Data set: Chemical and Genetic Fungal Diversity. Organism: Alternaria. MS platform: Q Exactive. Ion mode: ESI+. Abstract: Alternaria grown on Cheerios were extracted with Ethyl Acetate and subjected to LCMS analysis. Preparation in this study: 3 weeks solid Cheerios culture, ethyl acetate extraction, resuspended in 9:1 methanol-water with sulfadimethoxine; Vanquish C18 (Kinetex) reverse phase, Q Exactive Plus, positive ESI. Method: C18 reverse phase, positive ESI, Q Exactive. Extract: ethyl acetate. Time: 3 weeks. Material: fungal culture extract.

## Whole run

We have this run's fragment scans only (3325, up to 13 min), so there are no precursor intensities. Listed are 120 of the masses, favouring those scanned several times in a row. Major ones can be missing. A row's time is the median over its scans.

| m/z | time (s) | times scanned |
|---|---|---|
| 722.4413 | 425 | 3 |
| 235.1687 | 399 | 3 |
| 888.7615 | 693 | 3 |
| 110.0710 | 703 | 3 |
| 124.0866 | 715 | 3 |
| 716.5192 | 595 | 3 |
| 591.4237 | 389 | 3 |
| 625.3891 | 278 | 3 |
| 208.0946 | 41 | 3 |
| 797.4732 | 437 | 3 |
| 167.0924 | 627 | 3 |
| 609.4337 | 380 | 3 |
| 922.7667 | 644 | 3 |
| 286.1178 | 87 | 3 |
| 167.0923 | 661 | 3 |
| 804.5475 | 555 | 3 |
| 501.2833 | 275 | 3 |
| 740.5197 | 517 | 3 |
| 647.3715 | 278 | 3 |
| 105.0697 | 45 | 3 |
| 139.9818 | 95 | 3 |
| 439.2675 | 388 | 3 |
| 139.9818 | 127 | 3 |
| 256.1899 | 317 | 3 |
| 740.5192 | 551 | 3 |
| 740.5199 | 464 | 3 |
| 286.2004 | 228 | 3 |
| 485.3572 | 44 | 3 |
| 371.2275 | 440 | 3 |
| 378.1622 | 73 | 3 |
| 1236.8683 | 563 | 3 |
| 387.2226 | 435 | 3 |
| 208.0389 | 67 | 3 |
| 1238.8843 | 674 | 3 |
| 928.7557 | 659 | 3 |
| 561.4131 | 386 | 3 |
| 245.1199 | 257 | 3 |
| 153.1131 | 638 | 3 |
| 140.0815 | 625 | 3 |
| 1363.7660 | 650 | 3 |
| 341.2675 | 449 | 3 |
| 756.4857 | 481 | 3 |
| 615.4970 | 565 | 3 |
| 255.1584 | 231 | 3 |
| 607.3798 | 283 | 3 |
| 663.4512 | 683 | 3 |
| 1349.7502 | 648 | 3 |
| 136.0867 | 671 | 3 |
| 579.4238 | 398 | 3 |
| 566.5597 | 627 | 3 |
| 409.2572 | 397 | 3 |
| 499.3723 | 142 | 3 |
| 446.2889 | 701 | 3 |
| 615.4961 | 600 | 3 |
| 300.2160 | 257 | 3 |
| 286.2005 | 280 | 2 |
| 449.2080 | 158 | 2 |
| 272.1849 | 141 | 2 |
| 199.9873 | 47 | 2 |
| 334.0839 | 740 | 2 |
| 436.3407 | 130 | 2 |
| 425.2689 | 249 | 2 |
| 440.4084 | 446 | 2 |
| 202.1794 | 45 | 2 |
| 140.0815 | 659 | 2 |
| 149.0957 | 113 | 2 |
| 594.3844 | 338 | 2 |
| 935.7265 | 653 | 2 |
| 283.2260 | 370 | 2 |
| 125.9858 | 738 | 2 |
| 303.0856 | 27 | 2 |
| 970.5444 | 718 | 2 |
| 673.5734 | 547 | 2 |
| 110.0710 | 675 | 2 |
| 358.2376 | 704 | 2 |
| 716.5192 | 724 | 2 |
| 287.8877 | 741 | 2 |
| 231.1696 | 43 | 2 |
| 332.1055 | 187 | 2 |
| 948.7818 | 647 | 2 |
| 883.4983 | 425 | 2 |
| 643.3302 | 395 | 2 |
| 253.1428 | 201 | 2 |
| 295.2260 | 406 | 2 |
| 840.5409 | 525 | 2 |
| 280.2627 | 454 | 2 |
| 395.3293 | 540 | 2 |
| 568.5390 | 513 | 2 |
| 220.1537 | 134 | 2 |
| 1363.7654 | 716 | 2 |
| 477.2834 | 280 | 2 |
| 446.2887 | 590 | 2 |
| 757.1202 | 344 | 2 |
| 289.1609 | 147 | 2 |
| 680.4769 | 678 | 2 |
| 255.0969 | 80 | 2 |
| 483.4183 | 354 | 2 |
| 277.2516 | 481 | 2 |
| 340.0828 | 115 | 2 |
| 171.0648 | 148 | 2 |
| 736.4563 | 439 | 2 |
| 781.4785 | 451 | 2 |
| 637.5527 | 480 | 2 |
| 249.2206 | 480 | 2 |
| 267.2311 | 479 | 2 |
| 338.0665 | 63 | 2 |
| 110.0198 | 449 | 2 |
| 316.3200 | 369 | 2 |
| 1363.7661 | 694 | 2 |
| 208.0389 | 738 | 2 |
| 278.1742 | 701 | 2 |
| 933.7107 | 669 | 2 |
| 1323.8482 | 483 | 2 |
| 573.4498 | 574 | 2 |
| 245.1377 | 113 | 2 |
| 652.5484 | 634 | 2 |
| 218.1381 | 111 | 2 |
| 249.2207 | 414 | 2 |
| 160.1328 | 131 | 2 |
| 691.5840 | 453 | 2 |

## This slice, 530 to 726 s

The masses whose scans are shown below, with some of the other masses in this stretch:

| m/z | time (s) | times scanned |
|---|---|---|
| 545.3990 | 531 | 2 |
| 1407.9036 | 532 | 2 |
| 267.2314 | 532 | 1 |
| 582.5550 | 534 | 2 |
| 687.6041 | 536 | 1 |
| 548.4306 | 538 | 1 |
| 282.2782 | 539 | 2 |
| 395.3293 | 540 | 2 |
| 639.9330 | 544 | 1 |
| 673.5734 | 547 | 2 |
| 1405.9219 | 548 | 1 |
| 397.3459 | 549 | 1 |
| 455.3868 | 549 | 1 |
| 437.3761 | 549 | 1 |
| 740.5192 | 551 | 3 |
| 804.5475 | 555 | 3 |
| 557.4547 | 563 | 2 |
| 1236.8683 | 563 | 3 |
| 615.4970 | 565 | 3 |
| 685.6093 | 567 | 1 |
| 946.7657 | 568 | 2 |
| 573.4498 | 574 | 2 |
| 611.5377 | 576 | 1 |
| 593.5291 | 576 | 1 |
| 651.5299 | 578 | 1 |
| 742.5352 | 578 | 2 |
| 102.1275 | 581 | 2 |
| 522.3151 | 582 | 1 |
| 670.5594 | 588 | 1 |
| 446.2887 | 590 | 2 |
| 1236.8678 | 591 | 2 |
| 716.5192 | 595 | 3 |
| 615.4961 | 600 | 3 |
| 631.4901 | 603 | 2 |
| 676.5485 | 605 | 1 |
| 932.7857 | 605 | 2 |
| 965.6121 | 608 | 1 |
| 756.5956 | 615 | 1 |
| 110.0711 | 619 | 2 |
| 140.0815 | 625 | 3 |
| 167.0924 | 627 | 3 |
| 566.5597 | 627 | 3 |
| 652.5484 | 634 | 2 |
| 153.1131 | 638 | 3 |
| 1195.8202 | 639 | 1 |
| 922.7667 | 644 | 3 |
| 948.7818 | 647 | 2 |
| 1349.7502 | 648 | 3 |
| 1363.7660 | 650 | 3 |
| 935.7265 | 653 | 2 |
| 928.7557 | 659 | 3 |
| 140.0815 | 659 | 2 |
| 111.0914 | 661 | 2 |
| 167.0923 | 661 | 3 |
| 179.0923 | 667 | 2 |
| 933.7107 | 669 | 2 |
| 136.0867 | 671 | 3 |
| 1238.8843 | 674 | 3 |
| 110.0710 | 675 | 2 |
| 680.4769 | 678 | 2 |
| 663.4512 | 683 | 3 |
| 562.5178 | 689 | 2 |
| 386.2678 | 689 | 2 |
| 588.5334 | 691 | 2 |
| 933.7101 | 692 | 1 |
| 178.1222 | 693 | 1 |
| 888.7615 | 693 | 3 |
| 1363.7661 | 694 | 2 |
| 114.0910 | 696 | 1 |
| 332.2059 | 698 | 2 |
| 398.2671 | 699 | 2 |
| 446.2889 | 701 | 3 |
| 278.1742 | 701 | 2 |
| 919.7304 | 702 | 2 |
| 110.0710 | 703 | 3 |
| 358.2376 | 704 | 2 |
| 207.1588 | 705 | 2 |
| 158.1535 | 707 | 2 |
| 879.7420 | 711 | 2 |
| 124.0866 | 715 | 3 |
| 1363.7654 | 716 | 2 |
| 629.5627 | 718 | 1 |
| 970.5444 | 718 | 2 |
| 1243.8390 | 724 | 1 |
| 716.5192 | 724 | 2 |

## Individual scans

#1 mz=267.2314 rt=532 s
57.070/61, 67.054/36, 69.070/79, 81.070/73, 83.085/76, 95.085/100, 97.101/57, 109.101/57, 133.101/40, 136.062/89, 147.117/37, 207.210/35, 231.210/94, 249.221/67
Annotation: Composition C17H31O2+; not identified further.
Fragment ions:
249.221: C17H29O+ (H2O lost)
231.210: C17H27+ (2 H2O lost)
207.210: C15H27+ (C2H4O2 lost)
133.101: C10H13+
109.101: C8H13+ (C9H18O2 lost)
97.101: C7H13+ (C10H18O2 lost)
95.085: C7H11+ (C10H20O2 lost)
83.085: C6H11+ (C11H20O2 lost)
81.070: C6H9+ (C11H22O2 lost)
69.070: C5H9+ (C12H22O2 lost)
67.054: C5H7+
57.070: C4H9+

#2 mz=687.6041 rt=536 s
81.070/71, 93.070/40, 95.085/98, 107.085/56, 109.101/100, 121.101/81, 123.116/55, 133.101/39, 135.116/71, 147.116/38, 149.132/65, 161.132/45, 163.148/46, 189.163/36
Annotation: Formula C48H78O2 ([M+H]+), rings plus double bonds: 10. No structure assigned.
Fragment ions:
189.163: C14H21+
163.148: C12H19+
161.132: C12H17+
149.132: C11H17+
147.116: C11H15+
135.116: C10H15+
133.101: C10H13+
123.116: C9H15+
109.101: C8H13+
107.085: C8H11+
95.085: C7H11+
93.070: C7H9+
81.070: C6H9+

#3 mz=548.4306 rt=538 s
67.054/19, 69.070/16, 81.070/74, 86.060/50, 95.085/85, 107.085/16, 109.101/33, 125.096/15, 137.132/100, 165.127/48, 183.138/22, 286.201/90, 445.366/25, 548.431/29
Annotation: Tentative composition C33H58NO5+.
Fragment ions:
548.431: C33H58NO5+ precursor
445.366: C29H49O3+ (C4H9NO2 lost)
286.201: C15H28NO4+
183.138: C11H19O2+
165.127: C11H17O+
137.132: C10H17+
125.096: C8H13O+
109.101: C8H13+
107.085: C8H11+
95.085: C7H11+
86.060: C4H8NO+
81.070: C6H9+
69.070: C5H9+
67.054: C5H7+

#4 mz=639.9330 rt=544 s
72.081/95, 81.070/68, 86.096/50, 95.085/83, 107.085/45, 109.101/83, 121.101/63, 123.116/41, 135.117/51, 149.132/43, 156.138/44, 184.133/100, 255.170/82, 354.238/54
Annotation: Small ions: 156.138 C9H18NO+, 149.132 C11H17+, 135.117 C10H15+, 123.116 C9H15+, 109.101 C8H13+, 107.085 C8H11+, 95.085 C7H11+, 86.096 C5H12N+, 81.070 C6H9+, 72.081 C4H10N+.

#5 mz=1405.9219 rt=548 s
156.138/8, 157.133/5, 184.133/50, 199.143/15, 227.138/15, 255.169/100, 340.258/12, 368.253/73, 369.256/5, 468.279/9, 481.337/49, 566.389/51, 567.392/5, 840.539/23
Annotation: Small ions: 157.133 C8H17N2O+, 156.138 C9H18NO+.

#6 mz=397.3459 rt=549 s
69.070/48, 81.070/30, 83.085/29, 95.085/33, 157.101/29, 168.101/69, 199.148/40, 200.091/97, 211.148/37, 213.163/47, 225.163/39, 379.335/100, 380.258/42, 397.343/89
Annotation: Composition C28H45O+; not identified further. Likely class: Steroids and steroid derivatives.
Fragment ions:
397.343: C28H45O+ precursor
379.335: C28H43+ (H2O lost)
225.163: C17H21+ (C11H24O lost)
213.163: C16H21+ (C12H24O lost)
211.148: C16H19+ (C12H26O lost)
199.148: C15H19+ (C13H26O lost)
157.101: C12H13+
95.085: C7H11+
83.085: C6H11+
81.070: C6H9+
69.070: C5H9+

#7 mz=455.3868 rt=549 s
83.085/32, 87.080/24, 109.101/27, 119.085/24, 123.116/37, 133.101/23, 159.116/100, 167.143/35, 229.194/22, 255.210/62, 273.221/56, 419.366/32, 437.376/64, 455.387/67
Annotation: Composition C31H51O2+; not identified further.
Fragment ions:
455.387: C31H51O2+ precursor
437.376: C31H49O+ (H2O lost)
419.366: C31H47+ (2 H2O lost)
273.221: C19H29O+ (C12H22O lost)
255.210: C19H27+
229.194: C17H25+
167.143: C11H19O+
159.116: C12H15+
133.101: C10H13+
123.116: C9H15+
119.085: C9H11+
109.101: C8H13+
87.080: C5H11O+
83.085: C6H11+

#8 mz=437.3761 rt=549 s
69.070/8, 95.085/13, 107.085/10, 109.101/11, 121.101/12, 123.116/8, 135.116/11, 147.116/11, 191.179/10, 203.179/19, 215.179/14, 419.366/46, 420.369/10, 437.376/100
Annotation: Composition C31H49O+; not identified further.
Fragment ions:
437.376: C31H49O+ precursor
419.366: C31H47+ (H2O lost)
215.179: C16H23+
203.179: C15H23+
191.179: C14H23+
147.116: C11H15+
135.116: C10H15+
123.116: C9H15+
109.101: C8H13+
107.085: C8H11+
95.085: C7H11+
69.070: C5H9+

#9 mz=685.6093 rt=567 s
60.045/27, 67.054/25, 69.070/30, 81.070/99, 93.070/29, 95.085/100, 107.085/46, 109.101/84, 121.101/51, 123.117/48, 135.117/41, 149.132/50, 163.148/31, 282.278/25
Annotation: Small ions: 163.148 C12H19+, 149.132 C11H17+, 135.117 C10H15+, 123.117 C9H15+, 109.101 C8H13+, 107.085 C8H11+, 95.085 C7H11+, 93.070 C7H9+, 81.070 C6H9+, 69.070 C5H9+, 67.054 C5H7+, 60.045 C2H6NO+.

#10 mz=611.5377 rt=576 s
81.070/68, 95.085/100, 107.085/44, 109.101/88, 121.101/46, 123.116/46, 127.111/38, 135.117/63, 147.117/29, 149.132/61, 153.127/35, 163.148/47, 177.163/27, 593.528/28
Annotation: Formula C41H70O3 ([M+H]+), rings plus double bonds: 7. No structure assigned.
Fragment ions:
593.528: C41H69O2+ (H2O lost)
177.163: C13H21+
163.148: C12H19+
153.127: C10H17O+
149.132: C11H17+
147.117: C11H15+
135.117: C10H15+
127.111: C8H15O+
123.116: C9H15+
109.101: C8H13+
107.085: C8H11+
95.085: C7H11+
81.070: C6H9+

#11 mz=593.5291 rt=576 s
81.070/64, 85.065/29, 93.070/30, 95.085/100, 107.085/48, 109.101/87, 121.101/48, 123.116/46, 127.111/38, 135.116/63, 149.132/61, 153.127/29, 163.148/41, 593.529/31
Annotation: Appears at about the same time as scan 10, and together they fit one molecule, C41H70O3, as [M+H]+ there and [M+H-H2O]+ here. The ion is then C41H69O2+.
Fragment ions:
593.529: C41H69O2+ precursor
163.148: C12H19+
153.127: C10H17O+
149.132: C11H17+
135.116: C10H15+
127.111: C8H15O+
123.116: C9H15+
109.101: C8H13+
107.085: C8H11+
95.085: C7H11+
93.070: C7H9+
85.065: C5H9O+
81.070: C6H9+

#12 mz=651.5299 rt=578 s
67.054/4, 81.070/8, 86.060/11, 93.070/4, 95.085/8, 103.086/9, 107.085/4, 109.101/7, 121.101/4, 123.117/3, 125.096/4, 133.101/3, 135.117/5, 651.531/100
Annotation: Tentative formulas, best first: C38H71N2O6+, score 0.29. Small ions: 135.117 C10H15+, 133.101 C10H13+, 125.096 C8H13O+, 123.117 C9H15+, 109.101 C8H13+, 107.085 C8H11+, 103.086 C4H11N2O+, 95.085 C7H11+, 93.070 C7H9+, 86.060 C4H8NO+, 81.070 C6H9+, 67.054 C5H7+.

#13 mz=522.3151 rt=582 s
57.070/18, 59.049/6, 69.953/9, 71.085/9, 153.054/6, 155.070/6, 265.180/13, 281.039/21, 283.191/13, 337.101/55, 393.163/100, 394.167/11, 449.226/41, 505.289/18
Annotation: Tentative composition C29H49NO3PS+. This ion alone may not settle the call.
Fragment ions:
505.289: C29H46O3PS+ (NH3 lost)
449.226: C25H38O3PS+ (C4H11N lost)
393.163: C21H30O3PS+ (C8H19N lost)
337.101: C17H22O3PS+ (C12H27N lost)
71.085: C5H11+
57.070: C4H9+

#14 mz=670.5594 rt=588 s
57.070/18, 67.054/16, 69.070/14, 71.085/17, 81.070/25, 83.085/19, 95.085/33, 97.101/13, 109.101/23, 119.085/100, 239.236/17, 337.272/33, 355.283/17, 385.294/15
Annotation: Composition C39H76NO7+; not identified further.
Fragment ions:
385.294: C22H41O5+
355.283: C21H39O4+
337.272: C21H37O3+
239.236: C16H31O+
119.085: C9H11+
109.101: C8H13+
97.101: C7H13+
95.085: C7H11+
83.085: C6H11+
81.070: C6H9+
71.085: C5H11+
69.070: C5H9+
67.054: C5H7+
57.070: C4H9+

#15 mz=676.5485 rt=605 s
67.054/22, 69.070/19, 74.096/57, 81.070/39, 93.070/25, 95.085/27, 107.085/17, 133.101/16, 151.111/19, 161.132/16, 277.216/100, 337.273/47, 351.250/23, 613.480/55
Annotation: The ion is best explained as C41H74NO6+.
Fragment ions:
613.480: C39H65O5+
337.273: C21H37O3+
277.216: C18H29O2+
161.132: C12H17+
151.111: C10H15O+
133.101: C10H13+
107.085: C8H11+
95.085: C7H11+
93.070: C7H9+
81.070: C6H9+
69.070: C5H9+
67.054: C5H7+

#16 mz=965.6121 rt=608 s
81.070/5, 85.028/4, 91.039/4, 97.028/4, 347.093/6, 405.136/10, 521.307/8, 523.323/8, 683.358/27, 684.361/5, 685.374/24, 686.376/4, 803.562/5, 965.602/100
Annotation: Losses from the precursor: C6H10O5 to 803.562. Small ions: 97.028 C5H5O2+, 91.039 C3H7O3+, 85.028 C4H5O2+, 81.070 C6H9+.

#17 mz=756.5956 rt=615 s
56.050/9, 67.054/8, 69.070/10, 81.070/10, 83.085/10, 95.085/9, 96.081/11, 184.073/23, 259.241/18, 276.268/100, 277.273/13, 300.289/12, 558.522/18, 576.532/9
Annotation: Likely formula C43H81NO9 ([M+H]+, ion C43H82NO9+). Likely class: Sphingolipids.
Fragment ions:
576.532: C37H70NO3+ (C6H12O6 lost)
558.522: C37H68NO2+ (C6H14O7 lost)
300.289: C18H38NO2+
276.268: C19H34N+
259.241: C19H31+
96.081: C6H10N+
95.085: C7H11+
83.085: C6H11+
81.070: C6H9+
69.070: C5H9+
67.054: C5H7+
56.050: C3H6N+

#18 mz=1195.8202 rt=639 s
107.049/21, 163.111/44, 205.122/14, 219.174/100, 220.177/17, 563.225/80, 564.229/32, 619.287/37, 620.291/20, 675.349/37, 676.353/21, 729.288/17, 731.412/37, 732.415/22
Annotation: Small ions: 163.111 C11H15O+, 107.049 C7H7O+.

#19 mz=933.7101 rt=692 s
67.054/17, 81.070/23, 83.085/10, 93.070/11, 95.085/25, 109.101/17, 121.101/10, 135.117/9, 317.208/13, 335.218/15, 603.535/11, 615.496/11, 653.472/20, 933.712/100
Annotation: Tentative composition C57H98NaO8+.
Fragment ions:
933.712: C57H98NaO8+ precursor
653.472: C39H66NaO6+
603.535: C39H71O4+
335.218: C18H32NaO4+
317.208: C18H30NaO3+
135.117: C10H15+
109.101: C8H13+
95.085: C7H11+
93.070: C7H9+
83.085: C6H11+
81.070: C6H9+
67.054: C5H7+

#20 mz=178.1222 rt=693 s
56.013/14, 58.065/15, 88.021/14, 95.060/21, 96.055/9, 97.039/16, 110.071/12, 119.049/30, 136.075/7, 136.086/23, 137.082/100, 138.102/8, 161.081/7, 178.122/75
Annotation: Tentative composition C11H16NO+.

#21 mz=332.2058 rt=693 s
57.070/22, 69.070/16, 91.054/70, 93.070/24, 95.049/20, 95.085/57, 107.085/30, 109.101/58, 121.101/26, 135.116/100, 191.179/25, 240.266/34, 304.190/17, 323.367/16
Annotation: Tentative composition C16H30NO6+.
Fragment ions:
191.179: C14H23+ (C2H7NO6 lost)
135.116: C10H15+ (C6H15NO6 lost)
109.101: C8H13+
107.085: C8H11+
95.085: C7H11+
95.049: C6H7O+
93.070: C7H9+
91.054: C7H7+
69.070: C5H9+
57.070: C4H9+

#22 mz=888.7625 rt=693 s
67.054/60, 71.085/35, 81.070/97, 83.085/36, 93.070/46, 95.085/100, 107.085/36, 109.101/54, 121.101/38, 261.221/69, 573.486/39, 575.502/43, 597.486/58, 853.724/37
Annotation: Tentative composition C55H102NO7+.
Fragment ions:
853.724: C55H97O6+ (H2O + NH3 lost)
575.502: C37H67O4+
573.486: C37H65O4+
261.221: C18H29O+
109.101: C8H13+
107.085: C8H11+
95.085: C7H11+
93.070: C7H9+
83.085: C6H11+
81.070: C6H9+
71.085: C5H11+
67.054: C5H7+

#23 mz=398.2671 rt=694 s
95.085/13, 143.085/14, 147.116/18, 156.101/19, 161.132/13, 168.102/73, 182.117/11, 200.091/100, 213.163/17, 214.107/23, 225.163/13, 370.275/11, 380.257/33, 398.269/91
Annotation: Tentative composition C25H36NO3+.
Structure candidates, most likely first:
CC1CC(C)C2C(C=CC(C3(C)OC3C)C2C(=O)C2=C(O)C(C(C)C)N(C)C2=O)C1 as [M+H-H2O]+: 14%
CC=C(C)C1C(C)=CC2C=CCC(C)C2C1C(O)=C1C(=O)C(C(C)C)N(C)C1=O as [M+H]+ (in silico): 4%
not listed: 82%
Fragment ions:
398.269: C25H36NO3+ precursor
380.257: C25H34NO2+ (H2O lost)
225.163: C17H21+ (C8H15NO3 lost)
213.163: C16H21+ (C9H15NO3 lost)
182.117: C10H16NO2+
168.102: C9H14NO2+
161.132: C12H17+
156.101: C8H14NO2+
147.116: C11H15+
143.085: C11H11+
95.085: C7H11+

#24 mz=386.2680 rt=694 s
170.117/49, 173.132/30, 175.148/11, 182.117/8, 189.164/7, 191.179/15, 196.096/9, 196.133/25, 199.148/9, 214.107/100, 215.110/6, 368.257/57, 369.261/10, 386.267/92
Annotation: Likely formula C24H35NO3 ([M+H]+, ion C24H36NO3+).
Fragment ions:
386.267: C24H36NO3+ precursor
368.257: C24H34NO2+ (H2O lost)
199.148: C15H19+ (C9H17NO3 lost)
196.133: C11H18NO2+ (C13H18O lost)
196.096: C10H14NO3+ (C14H22 lost)
191.179: C14H23+ (C10H13NO3 lost)
189.164: C14H21+ (C10H15NO3 lost)
182.117: C10H16NO2+
175.148: C13H19+
173.132: C13H17+
170.117: C9H16NO2+

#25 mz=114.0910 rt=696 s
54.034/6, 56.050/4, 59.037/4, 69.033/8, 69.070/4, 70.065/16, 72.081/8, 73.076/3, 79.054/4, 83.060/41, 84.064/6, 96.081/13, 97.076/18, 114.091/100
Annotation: Likely formula C6H11NO ([M+H]+, ion C6H12NO+).

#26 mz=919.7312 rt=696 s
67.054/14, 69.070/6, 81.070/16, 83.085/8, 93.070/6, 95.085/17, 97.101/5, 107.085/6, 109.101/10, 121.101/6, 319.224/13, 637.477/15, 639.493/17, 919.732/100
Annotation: Likely formula C57H100O7 ([M+Na]+, ion C57H100NaO7+).
Fragment ions:
919.732: C57H100NaO7+ precursor
639.493: C39H68NaO5+
637.477: C39H66NaO5+
319.224: C18H32NaO3+
109.101: C8H13+
107.085: C8H11+
97.101: C7H13+
95.085: C7H11+
93.070: C7H9+
83.085: C6H11+
81.070: C6H9+
69.070: C5H9+
67.054: C5H7+

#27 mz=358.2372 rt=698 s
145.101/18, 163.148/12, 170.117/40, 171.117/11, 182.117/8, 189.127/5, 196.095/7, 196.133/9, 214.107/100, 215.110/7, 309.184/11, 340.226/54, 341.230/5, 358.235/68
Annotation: Losses from the precursor: H2O to 340.226. Small ions: 171.117 C13H15+, 170.117 C9H16NO2+, 163.148 C12H19+, 145.101 C11H13+.

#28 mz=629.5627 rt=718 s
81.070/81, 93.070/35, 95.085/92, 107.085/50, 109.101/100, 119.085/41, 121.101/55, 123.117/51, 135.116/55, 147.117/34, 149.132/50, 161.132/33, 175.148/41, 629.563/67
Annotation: Tentative formulas, best first: C45H73O+, score 0.80. The first would be C45H72O as [M+H]+. If C45H73O+: assigned product ions: 175.148 C13H19+, 161.132 C12H17+, 149.132 C11H17+, 147.117 C11H15+, 135.116 C10H15+, 123.117 C9H15+, 119.085 C9H11+, 109.101 C8H13+, 107.085 C8H11+, 95.085 C7H11+, 93.070 C7H9+, 81.070 C6H9+.

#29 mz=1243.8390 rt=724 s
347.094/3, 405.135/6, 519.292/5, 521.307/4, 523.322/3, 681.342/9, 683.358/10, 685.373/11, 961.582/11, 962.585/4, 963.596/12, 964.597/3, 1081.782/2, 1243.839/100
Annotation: Unassigned.

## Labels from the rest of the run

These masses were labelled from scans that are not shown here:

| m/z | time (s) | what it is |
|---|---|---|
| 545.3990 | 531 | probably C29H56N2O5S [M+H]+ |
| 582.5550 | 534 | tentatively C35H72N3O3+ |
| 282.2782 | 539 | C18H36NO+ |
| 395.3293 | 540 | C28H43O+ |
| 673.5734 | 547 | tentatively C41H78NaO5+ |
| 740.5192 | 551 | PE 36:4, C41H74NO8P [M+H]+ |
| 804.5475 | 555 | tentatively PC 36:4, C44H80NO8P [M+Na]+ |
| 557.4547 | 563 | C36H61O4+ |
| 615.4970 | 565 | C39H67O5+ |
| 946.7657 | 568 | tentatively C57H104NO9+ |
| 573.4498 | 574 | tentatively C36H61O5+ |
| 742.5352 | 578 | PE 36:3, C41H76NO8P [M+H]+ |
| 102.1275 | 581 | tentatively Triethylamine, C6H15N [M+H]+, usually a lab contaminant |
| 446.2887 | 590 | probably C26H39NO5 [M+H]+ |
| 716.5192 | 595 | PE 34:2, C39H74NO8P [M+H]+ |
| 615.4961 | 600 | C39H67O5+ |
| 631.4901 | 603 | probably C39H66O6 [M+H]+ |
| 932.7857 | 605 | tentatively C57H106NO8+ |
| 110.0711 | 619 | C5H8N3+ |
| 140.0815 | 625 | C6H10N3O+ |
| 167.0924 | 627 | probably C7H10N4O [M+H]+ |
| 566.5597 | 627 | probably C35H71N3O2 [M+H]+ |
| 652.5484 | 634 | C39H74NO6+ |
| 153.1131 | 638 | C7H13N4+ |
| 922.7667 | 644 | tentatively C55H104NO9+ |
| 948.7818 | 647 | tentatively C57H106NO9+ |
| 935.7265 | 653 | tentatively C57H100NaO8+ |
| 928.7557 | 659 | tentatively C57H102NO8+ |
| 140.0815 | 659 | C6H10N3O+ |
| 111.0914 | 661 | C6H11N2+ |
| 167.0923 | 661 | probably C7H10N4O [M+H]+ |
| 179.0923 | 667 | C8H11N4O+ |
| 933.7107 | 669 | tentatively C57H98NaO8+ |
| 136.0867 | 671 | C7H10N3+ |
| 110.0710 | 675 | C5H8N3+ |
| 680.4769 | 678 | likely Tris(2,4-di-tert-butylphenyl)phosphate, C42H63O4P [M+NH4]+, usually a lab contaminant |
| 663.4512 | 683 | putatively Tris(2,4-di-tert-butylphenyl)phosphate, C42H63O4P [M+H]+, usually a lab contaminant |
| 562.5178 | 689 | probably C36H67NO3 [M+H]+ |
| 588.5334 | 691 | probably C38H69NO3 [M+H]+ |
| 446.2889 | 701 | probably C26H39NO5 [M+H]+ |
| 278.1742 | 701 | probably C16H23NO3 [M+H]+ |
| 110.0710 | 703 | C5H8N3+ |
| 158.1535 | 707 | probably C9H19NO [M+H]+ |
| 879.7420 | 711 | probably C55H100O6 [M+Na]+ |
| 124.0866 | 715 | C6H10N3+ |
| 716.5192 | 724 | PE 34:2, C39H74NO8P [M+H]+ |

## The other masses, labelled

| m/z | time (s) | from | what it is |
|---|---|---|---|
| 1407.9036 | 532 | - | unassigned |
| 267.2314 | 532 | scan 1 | C17H31O2+ |
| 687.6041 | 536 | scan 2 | probably C48H78O2 [M+H]+ |
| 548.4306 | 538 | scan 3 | tentatively C33H58NO5+ |
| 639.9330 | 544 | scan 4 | unassigned |
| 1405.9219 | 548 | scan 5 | unassigned |
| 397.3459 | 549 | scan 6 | C28H45O+ |
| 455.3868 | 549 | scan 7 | C31H51O2+ |
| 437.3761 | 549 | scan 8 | C31H49O+ |
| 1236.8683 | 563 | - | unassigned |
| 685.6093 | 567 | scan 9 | unassigned |
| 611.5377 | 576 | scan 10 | probably C41H70O3 [M+H]+ |
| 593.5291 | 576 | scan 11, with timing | probably [M+H-H2O]+ of the molecule that gives 611.5377 (C41H70O3) |
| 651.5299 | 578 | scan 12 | unassigned |
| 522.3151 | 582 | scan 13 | tentatively C29H49NO3PS+ |
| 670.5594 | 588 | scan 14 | C39H76NO7+ |
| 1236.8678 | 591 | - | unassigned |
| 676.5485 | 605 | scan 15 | C41H74NO6+ |
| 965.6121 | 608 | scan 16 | unassigned |
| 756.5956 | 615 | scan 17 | probably C43H81NO9 [M+H]+ |
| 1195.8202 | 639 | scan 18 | unassigned |
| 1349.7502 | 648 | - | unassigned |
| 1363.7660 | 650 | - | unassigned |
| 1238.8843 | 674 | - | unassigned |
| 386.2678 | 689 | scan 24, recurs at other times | probably C24H35NO3 [M+H]+ (perhaps background, or a peak's tail) |
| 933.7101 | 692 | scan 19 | tentatively C57H98NaO8+ |
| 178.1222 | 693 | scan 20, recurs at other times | tentatively C11H16NO+ (perhaps background, or a peak's tail) |
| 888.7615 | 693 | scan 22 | tentatively C55H102NO7+ |
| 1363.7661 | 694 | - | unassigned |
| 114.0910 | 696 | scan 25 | probably C6H11NO [M+H]+ |
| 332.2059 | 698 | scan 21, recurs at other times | tentatively C16H30NO6+ (perhaps background, or a peak's tail) |
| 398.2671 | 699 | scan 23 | tentatively C25H36NO3+ |
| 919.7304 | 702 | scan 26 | probably C57H100O7 [M+Na]+ |
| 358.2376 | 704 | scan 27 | unassigned |
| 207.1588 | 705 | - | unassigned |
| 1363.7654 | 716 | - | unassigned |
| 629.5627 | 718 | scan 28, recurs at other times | unassigned (perhaps background, or a peak's tail) |
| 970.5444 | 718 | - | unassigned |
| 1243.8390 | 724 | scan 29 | unassigned |

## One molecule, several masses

- At 576 s, 2 masses probably come from one molecule, C41H70O3: 611.5377 [M+H]+ and 593.5291 [M+H-H2O]+.